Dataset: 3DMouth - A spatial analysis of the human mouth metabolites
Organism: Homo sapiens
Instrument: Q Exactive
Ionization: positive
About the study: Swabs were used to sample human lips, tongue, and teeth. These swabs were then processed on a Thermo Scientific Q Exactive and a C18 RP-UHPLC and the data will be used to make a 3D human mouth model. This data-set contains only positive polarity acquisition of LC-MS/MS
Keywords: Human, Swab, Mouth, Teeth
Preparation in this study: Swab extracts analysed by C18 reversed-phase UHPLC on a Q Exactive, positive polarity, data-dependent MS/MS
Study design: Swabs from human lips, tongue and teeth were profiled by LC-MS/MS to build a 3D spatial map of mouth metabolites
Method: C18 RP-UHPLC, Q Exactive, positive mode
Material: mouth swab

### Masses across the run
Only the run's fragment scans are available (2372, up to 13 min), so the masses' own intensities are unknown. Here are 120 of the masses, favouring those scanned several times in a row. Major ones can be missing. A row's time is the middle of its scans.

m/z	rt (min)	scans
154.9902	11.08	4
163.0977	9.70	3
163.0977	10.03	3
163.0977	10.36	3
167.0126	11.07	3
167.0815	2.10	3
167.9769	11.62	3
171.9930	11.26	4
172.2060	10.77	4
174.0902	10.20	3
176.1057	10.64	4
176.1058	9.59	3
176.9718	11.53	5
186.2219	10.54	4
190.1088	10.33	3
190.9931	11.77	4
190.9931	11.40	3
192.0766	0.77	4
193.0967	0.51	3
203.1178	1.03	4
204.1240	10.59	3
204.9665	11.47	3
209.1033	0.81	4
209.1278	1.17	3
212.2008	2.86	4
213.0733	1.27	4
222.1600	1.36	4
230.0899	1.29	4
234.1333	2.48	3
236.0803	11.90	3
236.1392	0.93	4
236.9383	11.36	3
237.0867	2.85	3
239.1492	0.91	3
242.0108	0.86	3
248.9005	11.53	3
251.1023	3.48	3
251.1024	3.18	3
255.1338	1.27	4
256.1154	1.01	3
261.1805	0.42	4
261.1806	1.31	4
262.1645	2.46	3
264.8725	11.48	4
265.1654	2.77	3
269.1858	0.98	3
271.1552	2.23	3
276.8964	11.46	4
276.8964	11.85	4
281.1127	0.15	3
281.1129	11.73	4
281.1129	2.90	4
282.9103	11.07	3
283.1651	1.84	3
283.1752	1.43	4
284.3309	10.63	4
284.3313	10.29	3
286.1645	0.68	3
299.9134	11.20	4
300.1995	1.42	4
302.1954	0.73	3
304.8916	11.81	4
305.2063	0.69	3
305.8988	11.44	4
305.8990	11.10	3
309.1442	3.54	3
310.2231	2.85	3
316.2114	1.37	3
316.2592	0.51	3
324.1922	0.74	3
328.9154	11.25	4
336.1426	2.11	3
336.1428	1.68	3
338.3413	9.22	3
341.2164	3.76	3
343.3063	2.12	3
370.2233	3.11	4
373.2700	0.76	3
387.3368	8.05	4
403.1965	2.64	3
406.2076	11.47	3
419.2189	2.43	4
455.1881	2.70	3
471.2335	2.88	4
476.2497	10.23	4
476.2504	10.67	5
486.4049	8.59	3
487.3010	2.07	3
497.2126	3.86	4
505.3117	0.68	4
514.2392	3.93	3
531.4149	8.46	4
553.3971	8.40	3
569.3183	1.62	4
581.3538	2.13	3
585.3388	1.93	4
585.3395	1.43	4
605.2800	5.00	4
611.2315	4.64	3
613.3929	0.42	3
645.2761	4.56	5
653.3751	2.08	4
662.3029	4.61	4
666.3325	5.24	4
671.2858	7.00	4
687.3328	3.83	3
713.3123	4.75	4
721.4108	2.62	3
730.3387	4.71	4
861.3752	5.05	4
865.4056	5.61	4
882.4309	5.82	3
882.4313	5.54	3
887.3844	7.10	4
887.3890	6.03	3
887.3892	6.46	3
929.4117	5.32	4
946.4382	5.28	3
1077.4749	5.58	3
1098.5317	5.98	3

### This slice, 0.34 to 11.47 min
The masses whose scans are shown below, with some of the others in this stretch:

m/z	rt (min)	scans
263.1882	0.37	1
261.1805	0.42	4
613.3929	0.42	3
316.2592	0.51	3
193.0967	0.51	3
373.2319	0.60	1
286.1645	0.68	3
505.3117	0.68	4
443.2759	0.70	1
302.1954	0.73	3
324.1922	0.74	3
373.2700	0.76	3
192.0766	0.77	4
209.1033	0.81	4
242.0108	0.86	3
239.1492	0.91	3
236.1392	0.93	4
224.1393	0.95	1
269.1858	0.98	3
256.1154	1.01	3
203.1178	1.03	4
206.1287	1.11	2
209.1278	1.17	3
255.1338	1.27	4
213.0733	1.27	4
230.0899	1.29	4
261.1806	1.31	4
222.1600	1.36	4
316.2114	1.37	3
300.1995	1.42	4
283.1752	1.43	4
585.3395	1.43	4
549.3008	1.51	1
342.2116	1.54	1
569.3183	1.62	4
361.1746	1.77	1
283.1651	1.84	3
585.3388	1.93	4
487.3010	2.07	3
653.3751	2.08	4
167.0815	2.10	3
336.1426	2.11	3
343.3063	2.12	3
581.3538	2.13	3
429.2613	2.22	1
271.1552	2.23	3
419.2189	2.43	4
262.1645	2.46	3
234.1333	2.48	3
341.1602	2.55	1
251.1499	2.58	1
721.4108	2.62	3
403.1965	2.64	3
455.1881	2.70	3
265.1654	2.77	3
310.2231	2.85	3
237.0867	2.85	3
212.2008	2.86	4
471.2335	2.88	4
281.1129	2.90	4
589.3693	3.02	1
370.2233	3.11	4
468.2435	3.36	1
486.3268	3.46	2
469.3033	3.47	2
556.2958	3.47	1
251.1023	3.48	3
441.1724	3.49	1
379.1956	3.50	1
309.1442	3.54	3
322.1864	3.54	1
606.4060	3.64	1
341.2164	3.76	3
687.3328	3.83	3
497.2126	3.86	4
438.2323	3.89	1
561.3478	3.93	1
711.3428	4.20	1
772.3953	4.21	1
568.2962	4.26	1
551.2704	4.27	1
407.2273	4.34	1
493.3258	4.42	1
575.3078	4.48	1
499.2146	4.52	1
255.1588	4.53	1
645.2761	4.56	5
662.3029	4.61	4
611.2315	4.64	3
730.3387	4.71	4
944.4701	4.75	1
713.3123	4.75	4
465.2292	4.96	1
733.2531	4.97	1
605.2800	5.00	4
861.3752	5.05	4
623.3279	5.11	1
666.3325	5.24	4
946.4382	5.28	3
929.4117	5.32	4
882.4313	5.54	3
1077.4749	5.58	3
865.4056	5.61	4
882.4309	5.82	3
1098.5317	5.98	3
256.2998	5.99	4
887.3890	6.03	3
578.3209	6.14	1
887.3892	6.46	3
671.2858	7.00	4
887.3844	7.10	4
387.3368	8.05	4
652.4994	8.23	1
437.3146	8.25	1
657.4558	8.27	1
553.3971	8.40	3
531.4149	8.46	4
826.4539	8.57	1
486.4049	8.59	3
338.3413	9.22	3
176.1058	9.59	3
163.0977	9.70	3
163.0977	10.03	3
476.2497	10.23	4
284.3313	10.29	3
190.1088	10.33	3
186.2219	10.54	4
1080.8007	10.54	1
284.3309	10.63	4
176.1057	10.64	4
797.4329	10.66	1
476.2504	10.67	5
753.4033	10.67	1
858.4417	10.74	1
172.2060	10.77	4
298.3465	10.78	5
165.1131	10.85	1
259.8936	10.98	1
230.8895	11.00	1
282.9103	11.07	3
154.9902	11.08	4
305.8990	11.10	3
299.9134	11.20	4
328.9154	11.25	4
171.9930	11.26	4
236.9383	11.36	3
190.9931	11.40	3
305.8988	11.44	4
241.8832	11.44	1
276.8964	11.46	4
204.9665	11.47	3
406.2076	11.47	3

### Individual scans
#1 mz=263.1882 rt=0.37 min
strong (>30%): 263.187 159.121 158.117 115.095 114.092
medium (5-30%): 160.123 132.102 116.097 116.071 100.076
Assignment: Unknown.

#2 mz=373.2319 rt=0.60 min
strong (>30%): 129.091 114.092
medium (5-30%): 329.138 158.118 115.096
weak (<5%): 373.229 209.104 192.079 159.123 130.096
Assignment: Ranked ion formulas (unconfirmed): C18H33N2O6+, score 0.10.

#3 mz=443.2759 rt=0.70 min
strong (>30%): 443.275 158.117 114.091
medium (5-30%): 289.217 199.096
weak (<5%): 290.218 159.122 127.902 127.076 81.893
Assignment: Ranked ion formulas (unconfirmed): C22H39N2O7+, score 0.27.

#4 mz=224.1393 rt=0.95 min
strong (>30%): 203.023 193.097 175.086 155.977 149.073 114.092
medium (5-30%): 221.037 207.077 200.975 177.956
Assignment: Assigned product ions: 193.097 C10H13N2O2+, 175.086 C10H11N2O+, 149.073 C8H9N2O+, 114.092 C6H12NO+. Ion C11H18N3O2+, likely [M+H]+ of C11H17N3O2; structure open. (p = 0.72)

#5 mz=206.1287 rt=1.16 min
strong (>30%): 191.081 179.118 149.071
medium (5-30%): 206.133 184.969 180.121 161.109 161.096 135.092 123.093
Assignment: Ion formula probably C11H16N3O+. This scan alone may not settle the call. (p = 0.75)

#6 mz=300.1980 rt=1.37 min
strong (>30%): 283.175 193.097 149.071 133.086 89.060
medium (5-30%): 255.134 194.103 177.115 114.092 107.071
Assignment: Precursor loses NH3 to 283.175. Small ions: 89.060 C4H9O2+.

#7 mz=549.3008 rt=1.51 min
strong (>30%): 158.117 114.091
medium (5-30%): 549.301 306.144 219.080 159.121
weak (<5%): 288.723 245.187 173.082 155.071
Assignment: Ranked ion formulas (unconfirmed): C29H45N2O6S+, score 0.13.

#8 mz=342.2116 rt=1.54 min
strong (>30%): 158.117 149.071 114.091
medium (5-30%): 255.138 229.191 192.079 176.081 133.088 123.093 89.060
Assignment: Ranked ion formulas (unconfirmed): C15H28N5O4+, score 0.14. Small ions: 123.093 C7H11N2+, 89.060 C4H9O2+.

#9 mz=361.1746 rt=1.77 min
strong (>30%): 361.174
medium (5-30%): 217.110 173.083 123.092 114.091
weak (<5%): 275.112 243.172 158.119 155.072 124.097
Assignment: Ion C17H26N2NaO5+, likely [M+Na]+ of C17H26N2O5; structure open. Another ion of the same compound would help confirm this. (p = 0.74)

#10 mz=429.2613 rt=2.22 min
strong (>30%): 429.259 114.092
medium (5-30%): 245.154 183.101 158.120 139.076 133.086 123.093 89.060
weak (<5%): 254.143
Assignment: Small ions: 123.093 C7H11N2+, 89.060 C4H9O2+.

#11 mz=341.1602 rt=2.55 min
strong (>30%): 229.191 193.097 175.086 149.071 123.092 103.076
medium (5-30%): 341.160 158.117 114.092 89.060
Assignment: Ion formula probably C18H21N4O3+. Another ion of the same compound would help confirm this. (p = 0.60)

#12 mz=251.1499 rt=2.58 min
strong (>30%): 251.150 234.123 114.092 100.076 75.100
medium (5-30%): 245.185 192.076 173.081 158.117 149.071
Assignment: Fragment formulas: 234.123 C12H16N3O2+, 114.092 C6H12NO+, 100.076 C5H10NO+. Ion C12H19N4O2+, likely [M+H]+ of C12H18N4O2; structure open. (p = 0.86)

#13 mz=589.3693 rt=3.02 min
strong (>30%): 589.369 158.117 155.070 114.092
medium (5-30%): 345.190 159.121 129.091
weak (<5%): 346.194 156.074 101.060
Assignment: Ion formula probably C26H54NO13+. The selected precursor is its M+1 isotope peak. (p = 0.58)

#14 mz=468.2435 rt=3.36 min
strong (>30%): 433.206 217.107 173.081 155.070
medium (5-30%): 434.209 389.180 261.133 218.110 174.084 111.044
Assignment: Ion C20H38NO11+, likely [M+NH4]+ of C20H34O11; structure open. (p = 0.97).
Ranked candidates for C20H34O11 [M+NH4]+:
  O=C(O)CCCCC(=O)OCCOCCOCCOCCOC(=O)CCCCC(=O)O 0.07
  O=C(CCCCC(=O)OCCOCCOC(=O)CCCCC(=O)OCCO)OCCO (in silico) 0.05
  other 0.88

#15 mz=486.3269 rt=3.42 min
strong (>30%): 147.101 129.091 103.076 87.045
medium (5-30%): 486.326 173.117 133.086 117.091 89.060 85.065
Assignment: Fragment formulas: 147.101 C7H15O3+, 129.091 C7H13O2+, 103.076 C5H11O2+, 87.045 C4H7O2+. Tentatively C=CCOCCOCCOCCOCCOCCOCCOCCOCCOCCOC (C22H44O10, [M+NH4]+). (p = 0.61). Likely class: Organooxygen compounds.
Ranked candidates for C22H44O10 [M+NH4]+:
  C=CCOCCOCCOCCOCCOCCOCCOCCOCCOCCOC 0.61
  other 0.39

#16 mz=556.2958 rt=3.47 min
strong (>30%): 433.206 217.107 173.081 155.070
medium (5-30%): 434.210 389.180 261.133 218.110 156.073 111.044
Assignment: Fragment formulas: 261.133 C12H21O6+, 217.107 C10H17O5+, 111.044 C6H7O2+. Ion C24H46NO13+, likely [M+NH4]+ of C24H42O13; structure open. (p = 0.98). Likely class: Carboxylic acids and derivatives.
Ranked candidates for C24H42O13 [M+NH4]+:
  O=C(CCCCC(=O)OCCOCCOC(=O)CCCCC(=O)OCCOCCO)OCCOCCO (in silico) 0.18
  other 0.82

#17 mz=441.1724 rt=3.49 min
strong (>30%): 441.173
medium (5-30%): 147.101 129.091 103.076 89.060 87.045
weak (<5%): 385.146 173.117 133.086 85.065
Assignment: Ion formula probably C19H30NaO10+. Another ion of the same compound would help confirm this. (p = 0.69)

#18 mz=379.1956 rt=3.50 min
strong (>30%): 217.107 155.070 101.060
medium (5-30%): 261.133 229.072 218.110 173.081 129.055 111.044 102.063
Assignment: Peaks explained: 261.133 C12H21O6+, 217.107 C10H17O5+, 111.044 C6H7O2+, 101.060 C5H9O2+. Ion C17H31O9+, likely [M+H]+ of C17H30O9; structure open. (p = 0.90)

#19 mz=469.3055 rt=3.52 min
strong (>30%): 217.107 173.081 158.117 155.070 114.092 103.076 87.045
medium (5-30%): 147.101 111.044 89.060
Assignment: Comes out with scan 15, and together they fit one molecule, C22H44O10, as [M+NH4]+ there and [M+H]+ here. That would make the ion C22H45O10+.

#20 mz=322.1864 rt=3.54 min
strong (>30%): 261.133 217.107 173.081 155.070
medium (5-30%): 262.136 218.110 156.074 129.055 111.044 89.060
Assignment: Fragments: 261.133 C12H21O6+, 217.107 C10H17O5+. Ion C14H28NO7+, likely [M+NH4]+ of C14H24O7; structure open. (p = 0.93).
Ranked candidates for C14H24O7 [M+NH4]+:
  1,4,7,10,13-pentaoxacyclononadecane-14,19-dione, O=C1CCCCC(=O)OCCOCCOCCOCCO1 0.52
  other 0.48

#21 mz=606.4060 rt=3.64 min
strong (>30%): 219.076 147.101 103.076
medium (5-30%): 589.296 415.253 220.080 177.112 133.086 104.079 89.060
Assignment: Fragment formulas: 147.101 C7H15O3+, 133.086 C6H13O3+, 103.076 C5H11O2+, 89.060 C4H9O2+. The ion is C27H60NO13+. (p = 0.98)

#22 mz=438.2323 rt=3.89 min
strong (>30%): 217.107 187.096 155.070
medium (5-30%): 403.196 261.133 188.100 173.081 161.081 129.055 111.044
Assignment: Assigned product ions: 403.196 C19H31O9+, 217.107 C10H17O5+, 187.096 C9H15O4+, 111.044 C6H7O2+. Ion C19H36NO10+, likely [M+NH4]+ of C19H32O10; structure open. (p = 0.99)

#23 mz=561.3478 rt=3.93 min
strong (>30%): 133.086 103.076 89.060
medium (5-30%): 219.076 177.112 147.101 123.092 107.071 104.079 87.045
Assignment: Fragments: 177.112 C8H17O4+, 147.101 C7H15O3+, 133.086 C6H13O3+, 103.076 C5H11O2+, 89.060 C4H9O2+, 87.045 C4H7O2+. The ion is C25H53O13+. (p = 1.00)

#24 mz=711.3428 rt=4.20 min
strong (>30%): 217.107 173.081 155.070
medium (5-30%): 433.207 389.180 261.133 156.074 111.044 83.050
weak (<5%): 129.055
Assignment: Assigned product ions: 433.207 C20H33O10+, 261.133 C12H21O6+, 217.107 C10H17O5+, 111.044 C6H7O2+. Ion formula probably C32H55O17+. (p = 0.55)

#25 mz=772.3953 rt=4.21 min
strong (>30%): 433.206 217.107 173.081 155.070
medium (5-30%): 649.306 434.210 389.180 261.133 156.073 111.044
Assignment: Peaks explained: 433.206 C20H33O10+, 217.107 C10H17O5+. Ion C34H62NO18+, likely [M+NH4]+ of C34H58O18; structure open. (p = 0.92)

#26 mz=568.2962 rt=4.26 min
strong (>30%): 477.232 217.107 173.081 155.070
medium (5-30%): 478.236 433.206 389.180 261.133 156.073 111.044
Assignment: Fragment formulas: 477.232 C22H37O11+, 433.206 C20H33O10+, 217.107 C10H17O5+. Ion C25H46NO13+, likely [M+NH4]+ of C25H42O13; structure open. (p = 0.96)

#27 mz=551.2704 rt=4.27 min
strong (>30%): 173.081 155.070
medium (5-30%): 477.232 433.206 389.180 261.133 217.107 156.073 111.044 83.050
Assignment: Comes out with scan 26, and together they fit one molecule, C25H42O13, as [M+NH4]+ there and [M+H]+ here. So this ion is probably C25H43O13+.

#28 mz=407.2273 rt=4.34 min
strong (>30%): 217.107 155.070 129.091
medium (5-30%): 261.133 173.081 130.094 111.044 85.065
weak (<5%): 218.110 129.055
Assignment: Assigned ions: 217.107 C10H17O5+, 129.091 C7H13O2+. Ion C19H35O9+, likely [M+H]+ of C19H34O9; structure open. (p = 0.94) Likely class: Fatty Acyls.

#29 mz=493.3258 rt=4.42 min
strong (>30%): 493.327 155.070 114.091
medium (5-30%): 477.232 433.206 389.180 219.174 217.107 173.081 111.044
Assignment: Assigned product ions: 217.107 C10H17O5+, 114.091 C6H12NO+, 111.044 C6H7O2+. Ion C27H45N2O6+, likely [M+H]+ of C27H44N2O6; structure open. (p = 0.80)

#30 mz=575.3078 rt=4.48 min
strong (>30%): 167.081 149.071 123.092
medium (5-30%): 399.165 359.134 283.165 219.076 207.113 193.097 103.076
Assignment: Assigned product ions: 359.134 C17H19N4O5+, 219.076 C11H11N2O3+, 167.081 C8H11N2O2+, 149.071 C8H9N2O+, 123.092 C7H11N2+, 103.076 C5H11O2+. Ion C29H43N4O8+, likely [M+H]+ of C29H42N4O8; structure open. (p = 0.90)

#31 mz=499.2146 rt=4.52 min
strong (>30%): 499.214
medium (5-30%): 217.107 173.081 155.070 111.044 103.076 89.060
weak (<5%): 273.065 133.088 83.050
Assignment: Ion C22H36NaO11+, likely [M+Na]+ of C22H36O11; structure open. (p = 0.91) Likely class: Carboxylic acids and derivatives. Another ion of the same compound would help confirm this.

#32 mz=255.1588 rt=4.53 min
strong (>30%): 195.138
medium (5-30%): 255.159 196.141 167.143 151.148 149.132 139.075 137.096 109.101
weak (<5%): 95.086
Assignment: Fragment formulas: 195.138 C12H19O2+, 139.075 C8H11O2+, 109.101 C8H13+. The ion is C14H23O4+. (p = 0.99)

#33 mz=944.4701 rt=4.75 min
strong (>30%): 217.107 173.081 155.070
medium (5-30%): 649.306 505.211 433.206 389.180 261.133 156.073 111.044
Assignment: Assigned ions: 649.306 C30H49O15+, 261.133 C12H21O6+, 217.107 C10H17O5+, 111.044 C6H7O2+. Ion C42H74NO22+, likely [M+NH4]+ of C42H70O22; structure open. (p = 0.79)

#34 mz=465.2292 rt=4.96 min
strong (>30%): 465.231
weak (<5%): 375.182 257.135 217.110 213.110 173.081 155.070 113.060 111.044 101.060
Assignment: Ion formula probably C21H37O11+. This scan alone may not settle the call. (p = 0.79)

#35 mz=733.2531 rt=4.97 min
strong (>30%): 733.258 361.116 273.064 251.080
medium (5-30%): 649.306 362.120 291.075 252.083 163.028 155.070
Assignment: Ranked ion formulas (unconfirmed): C27H45N2O21+, score 0.12.

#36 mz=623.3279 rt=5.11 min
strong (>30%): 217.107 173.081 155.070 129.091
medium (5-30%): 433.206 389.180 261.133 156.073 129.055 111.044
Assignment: Ion formula probably C29H51O14+. Another ion of the same compound would help confirm this. (p = 0.89)

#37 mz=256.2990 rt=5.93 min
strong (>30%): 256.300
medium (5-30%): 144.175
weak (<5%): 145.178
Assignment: The ion is C17H38N+. (p = 1.00)

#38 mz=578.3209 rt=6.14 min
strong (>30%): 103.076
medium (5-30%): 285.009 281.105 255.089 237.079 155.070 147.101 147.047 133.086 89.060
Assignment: Small ions: 89.060 C4H9O2+.

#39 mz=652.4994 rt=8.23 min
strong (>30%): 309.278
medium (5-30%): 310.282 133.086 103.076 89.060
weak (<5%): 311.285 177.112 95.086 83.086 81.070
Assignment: Assigned product ions: 309.278 C20H37O2+, 103.076 C5H11O2+. [M+NH4]+ of C34H66O10; a weak lead is CCCCCCCCC=CCCCCCCCC(=O)OCCOCCOCCOCCOCCOCCOCCOCCO or something close to it. (p = 0.59)

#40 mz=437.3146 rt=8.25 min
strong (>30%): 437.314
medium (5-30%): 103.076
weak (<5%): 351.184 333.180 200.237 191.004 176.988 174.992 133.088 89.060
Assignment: The ion is C26H42N2NaO2+. Another ion of the same compound would help confirm this.

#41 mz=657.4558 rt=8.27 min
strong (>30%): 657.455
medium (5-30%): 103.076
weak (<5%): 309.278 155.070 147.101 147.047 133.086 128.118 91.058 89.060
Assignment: Appears at about the same time as scan 39, and together they fit one molecule, C34H66O10, as [M+NH4]+ there and [M+Na]+ here. The ion is then C34H66NaO10+.
Ranked candidates for C34H66O10 [M+Na]+:
  CCCCCCCCC=CCCCCCCCC(=O)OCCOCCOCCOCCOCCOCCOCCOCCO 0.14
  other 0.86

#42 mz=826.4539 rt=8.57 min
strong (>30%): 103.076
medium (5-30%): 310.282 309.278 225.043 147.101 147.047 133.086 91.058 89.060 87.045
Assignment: Small ions: 89.060 C4H9O2+, 87.045 C4H7O2+.

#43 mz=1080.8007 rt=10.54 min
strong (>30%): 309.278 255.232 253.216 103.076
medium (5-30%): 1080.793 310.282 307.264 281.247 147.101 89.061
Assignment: Small ions: 89.061 C4H9O2+.

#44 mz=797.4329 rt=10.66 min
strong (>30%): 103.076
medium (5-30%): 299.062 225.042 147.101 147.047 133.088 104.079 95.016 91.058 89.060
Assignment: Small ions: 89.060 C4H9O2+.

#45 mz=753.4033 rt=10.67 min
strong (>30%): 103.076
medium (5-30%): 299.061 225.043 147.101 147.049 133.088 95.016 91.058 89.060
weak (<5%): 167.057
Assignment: Small ions: 89.060 C4H9O2+.

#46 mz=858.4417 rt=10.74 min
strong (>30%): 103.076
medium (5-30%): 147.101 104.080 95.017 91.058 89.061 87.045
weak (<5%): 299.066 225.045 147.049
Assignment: Small ions: 89.061 C4H9O2+, 87.045 C4H7O2+.

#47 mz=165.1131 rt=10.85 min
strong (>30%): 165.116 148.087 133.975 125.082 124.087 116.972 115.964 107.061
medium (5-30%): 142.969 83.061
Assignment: Fragment formulas: 148.087 C8H10N3+, 125.082 C5H9N4+, 124.087 C6H10N3+, 107.061 C6H7N2+. Ion formula probably C8H13N4+. (p = 0.85)

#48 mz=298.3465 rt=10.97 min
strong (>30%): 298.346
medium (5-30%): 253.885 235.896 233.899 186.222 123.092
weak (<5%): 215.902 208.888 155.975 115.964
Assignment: Ion formula probably C20H44N+.

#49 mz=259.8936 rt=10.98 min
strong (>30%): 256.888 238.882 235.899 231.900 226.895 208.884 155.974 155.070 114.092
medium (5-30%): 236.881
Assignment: Likely inorganic or metal-containing ion. (p = 0.80)

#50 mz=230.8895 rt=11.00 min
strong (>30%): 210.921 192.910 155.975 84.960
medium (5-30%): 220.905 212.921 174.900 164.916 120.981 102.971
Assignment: Likely inorganic or metal-containing ion. (p = 0.80)

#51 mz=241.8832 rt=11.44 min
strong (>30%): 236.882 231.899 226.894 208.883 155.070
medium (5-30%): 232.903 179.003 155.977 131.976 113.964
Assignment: Likely inorganic or metal-containing ion. (p = 0.80)

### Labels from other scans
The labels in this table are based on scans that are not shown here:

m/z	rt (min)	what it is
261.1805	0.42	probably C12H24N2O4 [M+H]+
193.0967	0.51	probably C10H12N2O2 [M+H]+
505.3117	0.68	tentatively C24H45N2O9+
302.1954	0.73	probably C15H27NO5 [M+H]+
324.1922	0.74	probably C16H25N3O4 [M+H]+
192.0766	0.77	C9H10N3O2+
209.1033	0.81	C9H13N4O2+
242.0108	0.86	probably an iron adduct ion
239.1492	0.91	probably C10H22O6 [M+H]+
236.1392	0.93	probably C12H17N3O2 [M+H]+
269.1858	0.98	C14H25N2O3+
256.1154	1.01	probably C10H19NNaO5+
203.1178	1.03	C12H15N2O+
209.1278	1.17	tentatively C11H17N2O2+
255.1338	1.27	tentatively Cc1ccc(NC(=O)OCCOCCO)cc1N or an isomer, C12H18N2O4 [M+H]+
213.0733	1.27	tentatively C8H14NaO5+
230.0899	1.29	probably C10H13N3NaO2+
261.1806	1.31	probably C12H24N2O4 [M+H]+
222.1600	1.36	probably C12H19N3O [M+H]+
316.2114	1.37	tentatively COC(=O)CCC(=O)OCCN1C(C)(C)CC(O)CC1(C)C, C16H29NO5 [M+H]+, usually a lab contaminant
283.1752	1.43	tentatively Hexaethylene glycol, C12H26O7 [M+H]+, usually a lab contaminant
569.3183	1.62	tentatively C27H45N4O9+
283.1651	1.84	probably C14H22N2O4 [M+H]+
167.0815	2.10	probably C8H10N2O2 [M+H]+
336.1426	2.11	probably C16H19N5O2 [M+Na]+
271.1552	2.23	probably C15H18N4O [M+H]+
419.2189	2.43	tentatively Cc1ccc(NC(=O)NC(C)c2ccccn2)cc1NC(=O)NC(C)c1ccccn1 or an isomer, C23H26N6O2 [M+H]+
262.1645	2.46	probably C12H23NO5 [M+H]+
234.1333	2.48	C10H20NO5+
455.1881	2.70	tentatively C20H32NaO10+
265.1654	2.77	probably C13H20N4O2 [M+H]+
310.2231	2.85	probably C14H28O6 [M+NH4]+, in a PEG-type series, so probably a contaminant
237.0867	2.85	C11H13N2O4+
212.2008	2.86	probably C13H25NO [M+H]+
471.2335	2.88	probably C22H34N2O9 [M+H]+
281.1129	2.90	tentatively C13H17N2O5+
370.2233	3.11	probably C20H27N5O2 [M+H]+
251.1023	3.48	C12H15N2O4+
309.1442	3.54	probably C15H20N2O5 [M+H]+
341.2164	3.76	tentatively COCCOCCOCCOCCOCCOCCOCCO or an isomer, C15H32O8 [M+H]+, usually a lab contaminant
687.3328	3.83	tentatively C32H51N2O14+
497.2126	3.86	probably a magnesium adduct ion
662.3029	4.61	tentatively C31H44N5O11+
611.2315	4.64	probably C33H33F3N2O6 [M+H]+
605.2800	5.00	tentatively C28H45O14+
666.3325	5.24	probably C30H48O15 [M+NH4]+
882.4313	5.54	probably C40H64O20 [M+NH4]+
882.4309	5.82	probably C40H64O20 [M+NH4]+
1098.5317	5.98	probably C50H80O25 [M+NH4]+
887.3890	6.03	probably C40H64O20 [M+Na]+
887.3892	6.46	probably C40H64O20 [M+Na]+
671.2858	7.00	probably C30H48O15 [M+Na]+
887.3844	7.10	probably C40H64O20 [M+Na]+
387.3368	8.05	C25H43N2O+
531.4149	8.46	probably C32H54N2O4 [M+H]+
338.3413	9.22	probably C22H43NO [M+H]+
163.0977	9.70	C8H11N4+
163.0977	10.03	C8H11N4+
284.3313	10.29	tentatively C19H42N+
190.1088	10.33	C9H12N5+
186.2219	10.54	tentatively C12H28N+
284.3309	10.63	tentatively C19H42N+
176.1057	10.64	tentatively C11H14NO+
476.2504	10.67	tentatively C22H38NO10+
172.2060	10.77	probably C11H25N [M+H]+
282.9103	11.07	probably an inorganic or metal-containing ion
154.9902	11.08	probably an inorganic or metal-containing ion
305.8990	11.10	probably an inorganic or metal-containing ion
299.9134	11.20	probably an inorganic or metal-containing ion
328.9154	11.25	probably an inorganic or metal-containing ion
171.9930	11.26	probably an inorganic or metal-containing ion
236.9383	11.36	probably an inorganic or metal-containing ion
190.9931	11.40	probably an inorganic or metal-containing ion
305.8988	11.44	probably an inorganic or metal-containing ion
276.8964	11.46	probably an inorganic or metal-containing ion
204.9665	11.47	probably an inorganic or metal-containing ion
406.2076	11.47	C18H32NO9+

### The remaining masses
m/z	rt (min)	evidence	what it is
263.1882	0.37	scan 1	not assigned
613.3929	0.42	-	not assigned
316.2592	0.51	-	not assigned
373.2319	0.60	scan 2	not assigned
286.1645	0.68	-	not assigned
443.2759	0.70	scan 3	not assigned
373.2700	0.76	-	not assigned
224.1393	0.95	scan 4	probably C11H17N3O2 [M+H]+
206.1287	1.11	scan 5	tentatively C11H16N3O+
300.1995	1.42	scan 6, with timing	probably [M+NH4]+ of the molecule that gives 283.1752 (tentatively Hexaethylene glycol), usually a lab contaminant
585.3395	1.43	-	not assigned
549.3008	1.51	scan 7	not assigned
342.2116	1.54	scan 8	not assigned
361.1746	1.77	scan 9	probably C17H26N2O5 [M+Na]+
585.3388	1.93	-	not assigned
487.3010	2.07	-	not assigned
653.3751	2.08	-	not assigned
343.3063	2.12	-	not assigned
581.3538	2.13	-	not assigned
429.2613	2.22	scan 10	not assigned
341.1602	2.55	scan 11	tentatively C18H21N4O3+
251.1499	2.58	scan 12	probably C12H18N4O2 [M+H]+
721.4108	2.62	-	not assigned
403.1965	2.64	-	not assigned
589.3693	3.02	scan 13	perhaps an isotope peak of C26H54NO13+
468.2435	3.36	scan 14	probably C20H34O11 [M+NH4]+
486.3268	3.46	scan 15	tentatively C=CCOCCOCCOCCOCCOCCOCCOCCOCCOCCOC, C22H44O10 [M+NH4]+, usually a lab contaminant
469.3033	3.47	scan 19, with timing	probably [M+H]+ of the molecule that gives 486.3268 (tentatively C=CCOCCOCCOCCOCCOCCOCCOCCOCCOCCOC), usually a lab contaminant
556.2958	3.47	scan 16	probably C24H42O13 [M+NH4]+
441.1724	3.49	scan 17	tentatively C19H30NaO10+
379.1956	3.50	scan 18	probably C17H30O9 [M+H]+
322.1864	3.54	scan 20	probably C14H24O7 [M+NH4]+
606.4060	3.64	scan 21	C27H60NO13+
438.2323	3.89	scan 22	probably C19H32O10 [M+NH4]+
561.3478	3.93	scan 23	C25H53O13+, in a PEG-type series, so probably a contaminant
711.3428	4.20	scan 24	tentatively C32H55O17+
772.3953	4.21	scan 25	probably C34H58O18 [M+NH4]+
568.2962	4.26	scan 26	probably C25H42O13 [M+NH4]+
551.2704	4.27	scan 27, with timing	probably [M+H]+ of the molecule that gives 568.2962 (C25H42O13)
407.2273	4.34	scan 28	probably C19H34O9 [M+H]+
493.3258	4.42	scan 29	probably C27H44N2O6 [M+H]+
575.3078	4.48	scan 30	probably C29H42N4O8 [M+H]+
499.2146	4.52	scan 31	probably C22H36O11 [M+Na]+
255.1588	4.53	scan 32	C14H23O4+
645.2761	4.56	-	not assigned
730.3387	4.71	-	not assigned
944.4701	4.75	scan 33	probably C42H70O22 [M+NH4]+
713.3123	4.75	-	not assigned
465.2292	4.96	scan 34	tentatively C21H37O11+
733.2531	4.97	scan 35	not assigned
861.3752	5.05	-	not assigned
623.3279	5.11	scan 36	tentatively C29H51O14+
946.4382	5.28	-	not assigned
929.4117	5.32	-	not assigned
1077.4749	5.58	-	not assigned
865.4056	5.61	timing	probably [M+H]+ of the molecule that gives 882.4313 (C40H64O20)
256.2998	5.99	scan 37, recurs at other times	C17H38N+ (perhaps background, or a peak's tail)
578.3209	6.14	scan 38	not assigned
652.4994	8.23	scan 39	tentatively CCCCCCCCC=CCCCCCCCC(=O)OCCOCCOCCOCCOCCOCCOCCOCCO or an isomer, C34H66O10 [M+NH4]+, usually a lab contaminant
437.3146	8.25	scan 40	probably C26H42N2NaO2+
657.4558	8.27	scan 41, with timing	probably [M+Na]+ of the molecule that gives 652.4994 (C34H66O10), usually a lab contaminant
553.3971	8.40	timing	probably [M+Na]+ of the molecule that gives 531.4149 (C32H54N2O4)
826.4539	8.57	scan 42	not assigned
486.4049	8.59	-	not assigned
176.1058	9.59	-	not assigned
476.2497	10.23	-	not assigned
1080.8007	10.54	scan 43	not assigned
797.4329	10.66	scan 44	not assigned
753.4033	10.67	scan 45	not assigned
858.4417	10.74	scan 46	not assigned
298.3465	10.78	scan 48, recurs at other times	tentatively C20H44N+ (perhaps background, or a peak's tail)
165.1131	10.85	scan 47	tentatively C8H13N4+
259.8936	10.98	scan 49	probably an inorganic or metal-containing ion
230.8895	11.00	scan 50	probably an inorganic or metal-containing ion
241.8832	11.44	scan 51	probably an inorganic or metal-containing ion

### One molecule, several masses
- At 1.43 min, 2 masses probably come from one molecule, tentatively Hexaethylene glycol (C12H26O7), usually a lab contaminant: 283.1752 [M+H]+ and 300.1995 [M+NH4]+.
- At 3.46 min, 2 masses probably come from one molecule, tentatively C=CCOCCOCCOCCOCCOCCOCCOCCOCCOCCOC (C22H44O10), usually a lab contaminant: 486.3268 [M+NH4]+ and 469.3033 [M+H]+.
- At 4.26 min, 2 masses probably come from one molecule, C25H42O13: 568.2962 [M+NH4]+ and 551.2704 [M+H]+.
- At 5.54 min, 2 masses probably come from one molecule, C40H64O20: 882.4313 [M+NH4]+ and 865.4056 [M+H]+.
- At 8.23 min, 2 masses probably come from one molecule, tentatively CCCCCCCCC=CCCCCCCCC(=O)OCCOCCOCCOCCOCCOCCOCCOCCO or an isomer (C34H66O10), usually a lab contaminant: 652.4994 [M+NH4]+ and 657.4558 [M+Na]+.
- At 8.46 min, 2 masses probably come from one molecule, C32H54N2O4: 531.4149 [M+H]+ and 553.3971 [M+Na]+.